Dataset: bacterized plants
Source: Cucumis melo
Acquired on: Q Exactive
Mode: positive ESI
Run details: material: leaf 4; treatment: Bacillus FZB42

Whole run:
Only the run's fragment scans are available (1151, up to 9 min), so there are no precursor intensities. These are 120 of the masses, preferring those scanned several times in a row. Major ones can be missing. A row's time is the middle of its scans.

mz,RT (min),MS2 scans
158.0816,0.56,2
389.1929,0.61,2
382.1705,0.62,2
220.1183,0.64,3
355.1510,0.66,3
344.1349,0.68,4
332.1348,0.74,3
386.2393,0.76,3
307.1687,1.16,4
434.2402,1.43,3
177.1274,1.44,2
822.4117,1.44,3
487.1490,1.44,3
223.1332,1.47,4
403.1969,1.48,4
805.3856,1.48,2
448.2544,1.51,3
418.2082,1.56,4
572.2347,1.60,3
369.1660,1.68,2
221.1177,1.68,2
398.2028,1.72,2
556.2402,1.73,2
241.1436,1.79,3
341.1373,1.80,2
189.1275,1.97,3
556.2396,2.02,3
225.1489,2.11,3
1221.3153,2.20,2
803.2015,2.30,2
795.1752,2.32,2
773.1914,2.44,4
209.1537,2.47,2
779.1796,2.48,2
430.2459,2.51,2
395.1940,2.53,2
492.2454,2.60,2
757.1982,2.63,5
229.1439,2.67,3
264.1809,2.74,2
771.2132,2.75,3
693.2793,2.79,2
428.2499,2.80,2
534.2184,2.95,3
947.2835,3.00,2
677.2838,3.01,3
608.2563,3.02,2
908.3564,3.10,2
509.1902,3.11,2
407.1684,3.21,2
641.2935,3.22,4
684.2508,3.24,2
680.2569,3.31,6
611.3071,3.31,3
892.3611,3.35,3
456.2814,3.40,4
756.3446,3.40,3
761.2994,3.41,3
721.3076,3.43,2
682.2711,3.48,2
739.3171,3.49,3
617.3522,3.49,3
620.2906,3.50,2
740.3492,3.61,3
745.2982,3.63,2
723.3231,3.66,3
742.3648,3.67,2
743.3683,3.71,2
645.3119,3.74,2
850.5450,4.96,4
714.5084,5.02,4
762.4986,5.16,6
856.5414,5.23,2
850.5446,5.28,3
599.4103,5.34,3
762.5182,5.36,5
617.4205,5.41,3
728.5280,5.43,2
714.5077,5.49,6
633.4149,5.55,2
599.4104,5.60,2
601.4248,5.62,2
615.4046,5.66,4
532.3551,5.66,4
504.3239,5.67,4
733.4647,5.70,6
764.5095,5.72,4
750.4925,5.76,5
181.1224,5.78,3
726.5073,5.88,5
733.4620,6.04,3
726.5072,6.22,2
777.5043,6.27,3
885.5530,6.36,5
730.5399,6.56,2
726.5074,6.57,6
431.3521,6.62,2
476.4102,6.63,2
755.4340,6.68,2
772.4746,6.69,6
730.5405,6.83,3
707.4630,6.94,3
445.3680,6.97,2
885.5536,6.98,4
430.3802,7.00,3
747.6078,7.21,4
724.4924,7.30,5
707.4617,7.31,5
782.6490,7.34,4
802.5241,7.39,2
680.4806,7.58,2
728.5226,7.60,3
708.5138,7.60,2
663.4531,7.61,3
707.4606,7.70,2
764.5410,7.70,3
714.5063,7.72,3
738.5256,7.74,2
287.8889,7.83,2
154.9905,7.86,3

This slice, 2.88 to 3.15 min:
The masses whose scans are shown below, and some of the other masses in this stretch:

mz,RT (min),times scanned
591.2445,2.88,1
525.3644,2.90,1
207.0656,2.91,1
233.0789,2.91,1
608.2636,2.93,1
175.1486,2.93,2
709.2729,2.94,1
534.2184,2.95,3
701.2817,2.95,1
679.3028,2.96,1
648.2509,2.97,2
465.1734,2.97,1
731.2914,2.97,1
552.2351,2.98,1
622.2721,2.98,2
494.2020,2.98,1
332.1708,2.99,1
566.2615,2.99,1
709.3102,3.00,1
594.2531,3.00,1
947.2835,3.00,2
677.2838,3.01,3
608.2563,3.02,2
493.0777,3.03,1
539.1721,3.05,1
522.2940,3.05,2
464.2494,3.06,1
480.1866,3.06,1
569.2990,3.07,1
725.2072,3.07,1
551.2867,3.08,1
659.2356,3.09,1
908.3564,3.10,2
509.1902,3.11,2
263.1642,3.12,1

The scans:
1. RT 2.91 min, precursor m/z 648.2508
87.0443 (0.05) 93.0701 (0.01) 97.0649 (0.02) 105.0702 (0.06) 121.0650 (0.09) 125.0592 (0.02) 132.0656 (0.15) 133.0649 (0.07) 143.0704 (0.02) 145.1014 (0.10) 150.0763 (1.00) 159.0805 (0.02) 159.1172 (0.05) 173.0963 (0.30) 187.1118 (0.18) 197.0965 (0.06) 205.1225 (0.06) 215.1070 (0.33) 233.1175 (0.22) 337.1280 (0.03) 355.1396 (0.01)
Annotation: Formula only (level 4): ion C28H42NO16+; adduct uncertain.
Peak assignments: m/z 87.0443 C4H7O2+; m/z 105.0702 C8H9+; m/z 121.0650 C8H9O+; m/z 133.0649 C9H9O+; m/z 145.1014 C11H13+; m/z 150.0763 C5H12NO4+; m/z 159.1172 C12H15+; m/z 173.0963 C12H13O+; m/z 187.1118 C13H15O+; m/z 197.0965 C14H13O+; m/z 205.1225 C13H17O2+; m/z 215.1070 C14H15O2+; m/z 233.1175 C14H17O3+

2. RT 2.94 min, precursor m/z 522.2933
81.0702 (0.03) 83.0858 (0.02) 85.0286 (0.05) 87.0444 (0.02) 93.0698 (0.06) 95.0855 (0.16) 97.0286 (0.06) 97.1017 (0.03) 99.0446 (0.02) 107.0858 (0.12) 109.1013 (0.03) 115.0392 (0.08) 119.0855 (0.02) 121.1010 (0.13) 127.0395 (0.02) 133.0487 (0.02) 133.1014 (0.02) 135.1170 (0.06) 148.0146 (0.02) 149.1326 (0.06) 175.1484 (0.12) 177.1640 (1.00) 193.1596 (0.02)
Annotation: C24H44NO11+; most likely C24H40O11 as [M+NH4]+. No structure assigned.
Peak assignments: m/z 85.0286 C4H5O2+; m/z 93.0698 C7H9+; m/z 95.0855 C7H11+; m/z 97.0286 C5H5O2+; m/z 107.0858 C8H11+; m/z 115.0392 C5H7O3+; m/z 121.1010 C9H13+; m/z 135.1170 C10H15+; m/z 149.1326 C11H17+; m/z 175.1484 C13H19+; m/z 177.1640 C13H21+

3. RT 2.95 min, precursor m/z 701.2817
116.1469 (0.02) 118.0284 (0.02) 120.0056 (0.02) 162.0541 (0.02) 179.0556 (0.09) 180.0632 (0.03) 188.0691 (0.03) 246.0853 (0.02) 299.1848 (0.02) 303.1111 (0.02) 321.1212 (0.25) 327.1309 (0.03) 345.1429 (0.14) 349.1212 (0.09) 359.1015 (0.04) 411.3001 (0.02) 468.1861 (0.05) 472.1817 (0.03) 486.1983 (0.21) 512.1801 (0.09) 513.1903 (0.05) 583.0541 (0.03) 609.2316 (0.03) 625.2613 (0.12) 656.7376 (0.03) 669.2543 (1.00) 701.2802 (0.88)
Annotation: C35H42N4NaO10+; most likely C35H42N4O10 as [M+Na]+. No structure assigned. Class: Tetrapyrroles and derivatives.
Candidates for C35H42N4O10 [M+Na]+, with the chance of each: Hv-NCC-1, COC(=O)C1C(=O)c2c([nH]c(Cc3[nH]c(C=O)c(C)c3CCO)c2C)C1c1[nH]c(CC2NC(=O)C(C(O)CO)=C2C)c(C)c1CCC(=O)O: 40%; something else: 60%
Peak assignments: m/z 486.1983 C26H29N3NaO5+; m/z 669.2543 C34H38N4NaO9+ (CH4O lost); m/z 701.2802 C35H42N4NaO10+ (precursor)

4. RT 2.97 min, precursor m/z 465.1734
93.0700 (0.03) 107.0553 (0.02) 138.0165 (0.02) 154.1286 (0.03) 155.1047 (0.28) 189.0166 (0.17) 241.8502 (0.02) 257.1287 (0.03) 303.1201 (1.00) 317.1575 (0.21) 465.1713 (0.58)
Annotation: C21H30NaO10+; most likely C21H30O10 as [M+Na]+. No structure assigned.
Peak assignments: m/z 155.1047 C7H16NaO2+; m/z 189.0166 C8H6NaO4+; m/z 303.1201 C15H20NaO5+; m/z 317.1575 C13H26NaO7+; m/z 465.1713 C21H30NaO10+ (precursor)

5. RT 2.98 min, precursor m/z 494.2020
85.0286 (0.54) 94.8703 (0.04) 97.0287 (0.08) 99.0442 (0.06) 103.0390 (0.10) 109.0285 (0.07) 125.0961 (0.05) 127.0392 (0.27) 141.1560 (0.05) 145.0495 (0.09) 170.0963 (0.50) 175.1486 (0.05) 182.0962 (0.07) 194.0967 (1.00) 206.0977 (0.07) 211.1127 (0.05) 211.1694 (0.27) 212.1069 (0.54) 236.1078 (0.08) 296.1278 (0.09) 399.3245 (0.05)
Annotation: Tentative composition C24H32NO10+.
Peak assignments: m/z 85.0286 C4H5O2+; m/z 97.0287 C5H5O2+; m/z 99.0442 C5H7O2+; m/z 103.0390 C4H7O3+; m/z 109.0285 C6H5O2+; m/z 125.0961 C8H13O+; m/z 127.0392 C6H7O3+; m/z 145.0495 C6H9O4+; m/z 170.0963 C12H12N+; m/z 175.1486 C13H19+; m/z 182.0962 C13H12N+; m/z 194.0967 C14H12N+; m/z 206.0977 C15H12N+; m/z 211.1127 C15H15O+; m/z 211.1694 C13H23O2+; m/z 212.1069 C14H14NO+; m/z 236.1078 C16H14NO+; m/z 296.1278 C18H18NO3+

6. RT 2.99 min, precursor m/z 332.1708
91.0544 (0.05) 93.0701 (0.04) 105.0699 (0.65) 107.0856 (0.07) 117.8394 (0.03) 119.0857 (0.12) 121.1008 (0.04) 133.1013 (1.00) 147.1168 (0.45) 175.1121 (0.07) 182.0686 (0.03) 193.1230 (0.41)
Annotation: The ion is best explained as C15H26NO7+.
Peak assignments: m/z 91.0544 C7H7+; m/z 93.0701 C7H9+; m/z 105.0699 C8H9+; m/z 107.0856 C8H11+; m/z 119.0857 C9H11+; m/z 121.1008 C9H13+; m/z 133.1013 C10H13+; m/z 147.1168 C11H15+; m/z 175.1121 C12H15O+; m/z 193.1230 C12H17O2+

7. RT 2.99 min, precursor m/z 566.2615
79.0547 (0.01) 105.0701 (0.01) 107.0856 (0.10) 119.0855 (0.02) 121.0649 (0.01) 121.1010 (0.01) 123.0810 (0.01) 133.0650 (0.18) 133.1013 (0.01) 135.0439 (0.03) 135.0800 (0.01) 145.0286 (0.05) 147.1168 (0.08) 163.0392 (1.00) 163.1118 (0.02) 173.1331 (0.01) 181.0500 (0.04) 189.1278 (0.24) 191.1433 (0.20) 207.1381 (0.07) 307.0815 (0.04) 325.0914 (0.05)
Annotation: [M+NH4]+ of C28H36O11; a weak lead is CC(=O)C=CC1=C(C)C(O)C(OC2OC(COC(=O)C=Cc3ccc(O)c(O)c3)C(O)C(O)C2O)CC1(C)C or something close to it.
Candidates for C28H36O11 [M+NH4]+, with the chance of each: CC(=O)C=CC1=C(C)C(O)C(OC2OC(COC(=O)C=Cc3ccc(O)c(O)c3)C(O)C(O)C2O)CC1(C)C: 27%; CC1=CC(=O)CC(C)(C)C1(O)C=CC(C)OC1OC(COC(=O)C=Cc2ccc(O)c(O)c2)C(O)C(O)C1O: 25%; something else: 48%
Peak assignments: m/z 107.0856 C8H11+; m/z 133.0650 C9H9O+; m/z 145.0286 C9H5O2+; m/z 147.1168 C11H15+; m/z 163.0392 C9H7O3+; m/z 189.1278 C13H17O+; m/z 191.1433 C13H19O+; m/z 207.1381 C13H19O2+; m/z 307.0815 C15H15O7+; m/z 325.0914 C15H17O8+

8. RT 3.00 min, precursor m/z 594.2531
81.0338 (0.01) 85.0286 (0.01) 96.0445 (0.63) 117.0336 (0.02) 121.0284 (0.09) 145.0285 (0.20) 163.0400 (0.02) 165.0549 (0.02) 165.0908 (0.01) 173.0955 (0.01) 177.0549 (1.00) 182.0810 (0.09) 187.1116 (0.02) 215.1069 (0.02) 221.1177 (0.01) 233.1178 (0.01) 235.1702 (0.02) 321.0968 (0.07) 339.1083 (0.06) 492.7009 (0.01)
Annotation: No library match. Formula candidates: C22H45NO15P+, score 0.22; C29H40NO12+, score 0.17. Low-mass fragments fit 96.0445 C5H6NO+.

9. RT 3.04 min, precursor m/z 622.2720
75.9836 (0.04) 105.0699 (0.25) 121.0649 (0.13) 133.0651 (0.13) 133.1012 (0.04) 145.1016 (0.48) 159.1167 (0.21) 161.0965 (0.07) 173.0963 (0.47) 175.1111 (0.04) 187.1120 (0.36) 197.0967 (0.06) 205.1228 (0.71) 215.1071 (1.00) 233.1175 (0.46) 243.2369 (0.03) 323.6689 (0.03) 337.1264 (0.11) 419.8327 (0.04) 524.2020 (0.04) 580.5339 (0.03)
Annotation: Tentative composition C27H44NO15+.
Peak assignments: m/z 105.0699 C8H9+; m/z 121.0649 C8H9O+; m/z 133.0651 C9H9O+; m/z 145.1016 C11H13+; m/z 159.1167 C12H15+; m/z 161.0965 C11H13O+; m/z 173.0963 C12H13O+; m/z 187.1120 C13H15O+; m/z 197.0967 C14H13O+; m/z 205.1228 C13H17O2+; m/z 215.1071 C14H15O2+; m/z 233.1175 C14H17O3+

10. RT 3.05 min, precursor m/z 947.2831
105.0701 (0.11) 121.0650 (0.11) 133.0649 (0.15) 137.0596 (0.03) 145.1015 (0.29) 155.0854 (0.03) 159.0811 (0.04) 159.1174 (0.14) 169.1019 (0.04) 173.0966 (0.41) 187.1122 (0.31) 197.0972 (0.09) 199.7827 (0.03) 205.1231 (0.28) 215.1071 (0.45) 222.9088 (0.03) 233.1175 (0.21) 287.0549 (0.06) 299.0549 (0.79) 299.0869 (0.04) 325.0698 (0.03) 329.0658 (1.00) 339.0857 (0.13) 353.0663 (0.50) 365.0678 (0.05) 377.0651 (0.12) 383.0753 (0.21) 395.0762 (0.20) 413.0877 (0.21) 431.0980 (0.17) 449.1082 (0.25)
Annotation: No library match. Formula: undetermined. Low-mass fragments fit 159.1174 C12H15+, 145.1015 C11H13+, 121.0650 C8H9O+, 105.0701 C8H9+.

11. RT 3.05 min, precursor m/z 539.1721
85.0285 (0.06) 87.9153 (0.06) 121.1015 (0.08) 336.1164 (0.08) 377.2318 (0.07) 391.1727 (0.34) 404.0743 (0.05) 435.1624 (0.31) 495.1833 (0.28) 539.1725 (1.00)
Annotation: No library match. Formula candidates: C20H31N2O15+, score 0.29. Mass differences fit CO2 to 495.1833. Low-mass fragments fit 121.1015 C9H13+, 85.0285 C4H5O2+.

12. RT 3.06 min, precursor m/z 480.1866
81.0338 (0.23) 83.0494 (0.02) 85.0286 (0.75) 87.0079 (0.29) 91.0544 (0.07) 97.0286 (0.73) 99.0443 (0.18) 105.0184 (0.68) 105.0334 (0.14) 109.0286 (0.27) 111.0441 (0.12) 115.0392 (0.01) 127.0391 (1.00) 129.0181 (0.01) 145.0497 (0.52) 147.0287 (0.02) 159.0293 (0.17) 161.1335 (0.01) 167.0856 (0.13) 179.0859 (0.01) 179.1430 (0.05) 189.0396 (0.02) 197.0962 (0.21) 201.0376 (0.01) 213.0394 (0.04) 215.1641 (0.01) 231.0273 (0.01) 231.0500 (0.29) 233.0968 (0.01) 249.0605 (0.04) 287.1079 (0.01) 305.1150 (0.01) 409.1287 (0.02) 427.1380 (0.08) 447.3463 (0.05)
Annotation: C23H30NO10+; most likely C23H26O10 as [M+NH4]+. No structure assigned.
Candidates for C23H26O10 [M+NH4]+, with the chance of each: O=C(O)CC(=O)OCC1OC(OC(c2ccccc2)C(O)c2ccccc2)C(O)C(O)C1O (in silico): 16%; something else: 84%
Peak assignments: m/z 81.0338 C5H5O+; m/z 85.0286 C4H5O2+; m/z 87.0079 C3H3O3+; m/z 91.0544 C7H7+; m/z 97.0286 C5H5O2+; m/z 99.0443 C5H7O2+; m/z 105.0184 C3H5O4+; m/z 105.0334 C7H5O+; m/z 109.0286 C6H5O2+; m/z 111.0441 C6H7O2+; m/z 127.0391 C6H7O3+; m/z 145.0497 C6H9O4+; m/z 159.0293 C6H7O5+; m/z 167.0856 C13H11+; m/z 179.1430 C12H19O+; m/z 197.0962 C14H13O+; m/z 231.0500 C9H11O7+; m/z 249.0605 C9H13O8+; m/z 427.1380 C23H23O8+ (2 H2O + NH3 lost)

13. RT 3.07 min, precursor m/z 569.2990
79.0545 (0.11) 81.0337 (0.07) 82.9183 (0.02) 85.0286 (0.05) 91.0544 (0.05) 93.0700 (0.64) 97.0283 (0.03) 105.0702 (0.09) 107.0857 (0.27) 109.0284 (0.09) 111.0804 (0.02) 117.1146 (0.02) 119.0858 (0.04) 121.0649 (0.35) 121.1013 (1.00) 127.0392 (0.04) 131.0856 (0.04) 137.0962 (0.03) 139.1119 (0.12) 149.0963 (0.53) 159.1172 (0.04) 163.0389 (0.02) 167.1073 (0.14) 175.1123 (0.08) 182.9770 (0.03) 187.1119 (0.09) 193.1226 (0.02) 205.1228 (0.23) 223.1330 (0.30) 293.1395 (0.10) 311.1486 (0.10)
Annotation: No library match. Formula candidates: C29H45O11+, score 0.16. Low-mass fragments fit 149.0963 C10H13O+, 139.1119 C9H15O+, 121.1013 C9H13+, 121.0649 C8H9O+, 107.0857 C8H11+, 105.0702 C8H9+, 93.0700 C7H9+, 81.0337 C5H5O+, 79.0545 C6H7+.

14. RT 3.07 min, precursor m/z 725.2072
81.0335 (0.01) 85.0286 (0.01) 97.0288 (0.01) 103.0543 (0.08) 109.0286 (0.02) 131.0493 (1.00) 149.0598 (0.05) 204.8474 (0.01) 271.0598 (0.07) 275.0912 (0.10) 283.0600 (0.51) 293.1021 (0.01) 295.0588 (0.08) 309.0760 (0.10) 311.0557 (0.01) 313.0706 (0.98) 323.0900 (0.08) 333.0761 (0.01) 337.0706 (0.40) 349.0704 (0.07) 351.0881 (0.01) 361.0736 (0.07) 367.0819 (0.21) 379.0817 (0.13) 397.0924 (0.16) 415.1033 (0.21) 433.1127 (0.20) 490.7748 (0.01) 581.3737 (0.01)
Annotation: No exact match. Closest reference: isovitexin 2''-O-rhamnoside, CC1OC(OC2C(c3c(O)cc4oc(-c5ccc(O)cc5)cc(=O)c4c3O)OC(CO)C(O)C2O)C(O)C(O)C1O ([M+H]+ 579.1708), shifted by +146.0368 (+C9H6O2). Likely C36H36O16, observed as [M+H]+. The scaffold is a hypothesis.
Peak assignments: m/z 85.0286 C4H5O2+; m/z 271.0598 C15H11O5+; m/z 275.0912 C15H15O5+; m/z 283.0600 C16H11O5+; m/z 293.1021 C15H17O6+; m/z 295.0588 C17H11O5+; m/z 309.0760 C18H13O5+; m/z 311.0557 C17H11O6+; m/z 313.0706 C17H13O6+; m/z 323.0900 C19H15O5+; m/z 333.0761 C20H13O5+; m/z 337.0706 C19H13O6+; m/z 349.0704 C20H13O6+; m/z 351.0881 C20H15O6+; m/z 367.0819 C20H15O7+; m/z 379.0817 C21H15O7+; m/z 397.0924 C21H17O8+; m/z 415.1033 C21H19O9+; m/z 433.1127 C21H21O10+

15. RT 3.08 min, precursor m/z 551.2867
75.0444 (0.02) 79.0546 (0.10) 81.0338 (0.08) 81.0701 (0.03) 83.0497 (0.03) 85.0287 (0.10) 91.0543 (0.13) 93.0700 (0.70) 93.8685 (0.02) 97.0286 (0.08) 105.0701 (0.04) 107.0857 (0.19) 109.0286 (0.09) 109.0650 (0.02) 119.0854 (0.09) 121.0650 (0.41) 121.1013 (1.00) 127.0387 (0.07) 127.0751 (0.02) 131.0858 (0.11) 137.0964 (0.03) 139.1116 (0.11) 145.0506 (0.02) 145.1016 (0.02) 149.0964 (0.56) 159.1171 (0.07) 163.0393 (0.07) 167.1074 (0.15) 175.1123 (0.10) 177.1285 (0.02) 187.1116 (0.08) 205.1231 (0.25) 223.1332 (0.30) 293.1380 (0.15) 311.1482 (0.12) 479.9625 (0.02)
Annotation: Tentative composition C29H43O10+.
Peak assignments: m/z 79.0546 C6H7+; m/z 81.0338 C5H5O+; m/z 85.0287 C4H5O2+; m/z 91.0543 C7H7+; m/z 93.0700 C7H9+; m/z 97.0286 C5H5O2+; m/z 105.0701 C8H9+; m/z 107.0857 C8H11+; m/z 109.0286 C6H5O2+; m/z 119.0854 C9H11+; m/z 121.0650 C8H9O+; m/z 121.1013 C9H13+; m/z 127.0387 C6H7O3+; m/z 131.0858 C10H11+; m/z 139.1116 C9H15O+; m/z 149.0964 C10H13O+; m/z 159.1171 C12H15+; m/z 163.0393 C9H7O3+; m/z 167.1074 C10H15O2+; m/z 175.1123 C12H15O+; m/z 187.1116 C13H15O+; m/z 205.1231 C13H17O2+; m/z 223.1332 C13H19O3+; m/z 293.1380 C16H21O5+; m/z 311.1482 C16H23O6+

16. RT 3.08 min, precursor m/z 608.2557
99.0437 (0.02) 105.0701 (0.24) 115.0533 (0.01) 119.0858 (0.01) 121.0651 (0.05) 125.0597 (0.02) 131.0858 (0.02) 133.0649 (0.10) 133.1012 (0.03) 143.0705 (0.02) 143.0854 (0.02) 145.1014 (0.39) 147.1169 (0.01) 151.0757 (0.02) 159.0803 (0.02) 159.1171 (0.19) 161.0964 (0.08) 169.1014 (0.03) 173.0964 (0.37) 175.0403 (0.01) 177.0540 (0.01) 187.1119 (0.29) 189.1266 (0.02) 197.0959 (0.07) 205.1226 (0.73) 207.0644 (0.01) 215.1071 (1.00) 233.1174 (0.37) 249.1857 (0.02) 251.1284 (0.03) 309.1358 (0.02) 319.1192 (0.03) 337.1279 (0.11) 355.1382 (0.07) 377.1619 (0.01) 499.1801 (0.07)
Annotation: Tentative composition C26H42NO15+.
Peak assignments: m/z 105.0701 C8H9+; m/z 121.0651 C8H9O+; m/z 133.0649 C9H9O+; m/z 145.1014 C11H13+; m/z 159.1171 C12H15+; m/z 161.0964 C11H13O+; m/z 173.0964 C12H13O+; m/z 187.1119 C13H15O+; m/z 197.0959 C14H13O+; m/z 205.1226 C13H17O2+; m/z 215.1071 C14H15O2+; m/z 233.1174 C14H17O3+; m/z 337.1279 C17H21O7+; m/z 355.1382 C17H23O8+; m/z 499.1801 C23H31O12+

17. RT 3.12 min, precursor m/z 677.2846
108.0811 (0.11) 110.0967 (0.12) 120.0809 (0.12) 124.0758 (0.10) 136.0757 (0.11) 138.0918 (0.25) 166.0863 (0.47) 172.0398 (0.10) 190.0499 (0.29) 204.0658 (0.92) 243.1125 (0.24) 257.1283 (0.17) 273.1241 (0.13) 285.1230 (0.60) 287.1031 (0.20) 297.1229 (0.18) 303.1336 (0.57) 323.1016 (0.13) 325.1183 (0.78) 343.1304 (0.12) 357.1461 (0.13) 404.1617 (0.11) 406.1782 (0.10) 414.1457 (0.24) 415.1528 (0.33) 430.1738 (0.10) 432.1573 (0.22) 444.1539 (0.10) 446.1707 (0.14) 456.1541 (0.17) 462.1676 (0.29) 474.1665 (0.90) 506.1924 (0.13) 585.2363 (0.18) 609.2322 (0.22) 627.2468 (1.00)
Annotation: C35H41N4O10+; most likely C35H40N4O10 as [M+H]+. No structure assigned. Class: Tetrapyrroles and derivatives.
Peak assignments: m/z 108.0811 C7H10N+; m/z 110.0967 C7H12N+; m/z 120.0809 C8H10N+; m/z 124.0758 C7H10NO+; m/z 136.0757 C8H10NO+; m/z 138.0918 C8H12NO+; m/z 166.0863 C9H12NO2+; m/z 172.0398 C10H6NO2+; m/z 190.0499 C10H8NO3+; m/z 204.0658 C11H10NO3+; m/z 243.1125 C14H15N2O2+; m/z 257.1283 C15H17N2O2+; m/z 273.1241 C15H17N2O3+; m/z 285.1230 C16H17N2O3+; m/z 287.1031 C15H15N2O4+; m/z 297.1229 C17H17N2O3+; m/z 303.1336 C16H19N2O4+; m/z 323.1016 C18H15N2O4+; m/z 325.1183 C18H17N2O4+; m/z 343.1304 C18H19N2O5+; m/z 357.1461 C19H21N2O5+; m/z 404.1617 C23H22N3O4+; m/z 414.1457 C24H20N3O4+; m/z 444.1539 C25H22N3O5+; m/z 446.1707 C25H24N3O5+; m/z 456.1541 C26H22N3O5+; m/z 462.1676 C25H24N3O6+; m/z 474.1665 C26H24N3O6+; m/z 506.1924 C27H28N3O7+; m/z 585.2363 C32H33N4O7+ (C3H8O3 lost); m/z 627.2468 C34H35N4O8+

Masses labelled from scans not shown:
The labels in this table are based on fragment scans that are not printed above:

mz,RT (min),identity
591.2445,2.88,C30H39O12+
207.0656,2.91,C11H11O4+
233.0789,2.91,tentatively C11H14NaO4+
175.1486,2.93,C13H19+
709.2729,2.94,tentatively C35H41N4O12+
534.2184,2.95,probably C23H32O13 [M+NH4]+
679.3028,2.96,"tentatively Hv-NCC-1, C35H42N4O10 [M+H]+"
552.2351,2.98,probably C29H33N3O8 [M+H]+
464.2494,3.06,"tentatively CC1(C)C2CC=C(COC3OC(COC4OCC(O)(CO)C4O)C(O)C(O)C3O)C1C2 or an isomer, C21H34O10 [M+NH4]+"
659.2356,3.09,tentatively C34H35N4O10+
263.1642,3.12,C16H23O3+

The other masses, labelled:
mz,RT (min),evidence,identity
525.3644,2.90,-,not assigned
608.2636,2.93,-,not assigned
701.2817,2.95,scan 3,probably C35H42N4O10 [M+Na]+
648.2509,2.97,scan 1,C28H42NO16+
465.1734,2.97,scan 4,probably C21H30O10 [M+Na]+
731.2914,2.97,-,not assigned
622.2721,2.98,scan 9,tentatively C27H44NO15+
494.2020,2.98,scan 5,tentatively C24H32NO10+
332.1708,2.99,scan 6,C15H26NO7+
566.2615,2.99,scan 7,"tentatively CC(=O)C=CC1=C(C)C(O)C(OC2OC(COC(=O)C=Cc3ccc(O)c(O)c3)C(O)C(O)C2O)CC1(C)C or an isomer, C28H36O11 [M+NH4]+"
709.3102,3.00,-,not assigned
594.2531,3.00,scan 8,not assigned
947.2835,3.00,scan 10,not assigned
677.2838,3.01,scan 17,probably C35H40N4O10 [M+H]+
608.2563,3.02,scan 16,tentatively C26H42NO15+
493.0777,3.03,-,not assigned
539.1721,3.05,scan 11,not assigned
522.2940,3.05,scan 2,probably C24H40O11 [M+NH4]+
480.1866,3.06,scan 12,probably C23H26O10 [M+NH4]+
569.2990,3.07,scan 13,not assigned
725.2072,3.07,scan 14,probably C36H36O16 [M+H]+
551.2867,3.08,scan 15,tentatively C29H43O10+
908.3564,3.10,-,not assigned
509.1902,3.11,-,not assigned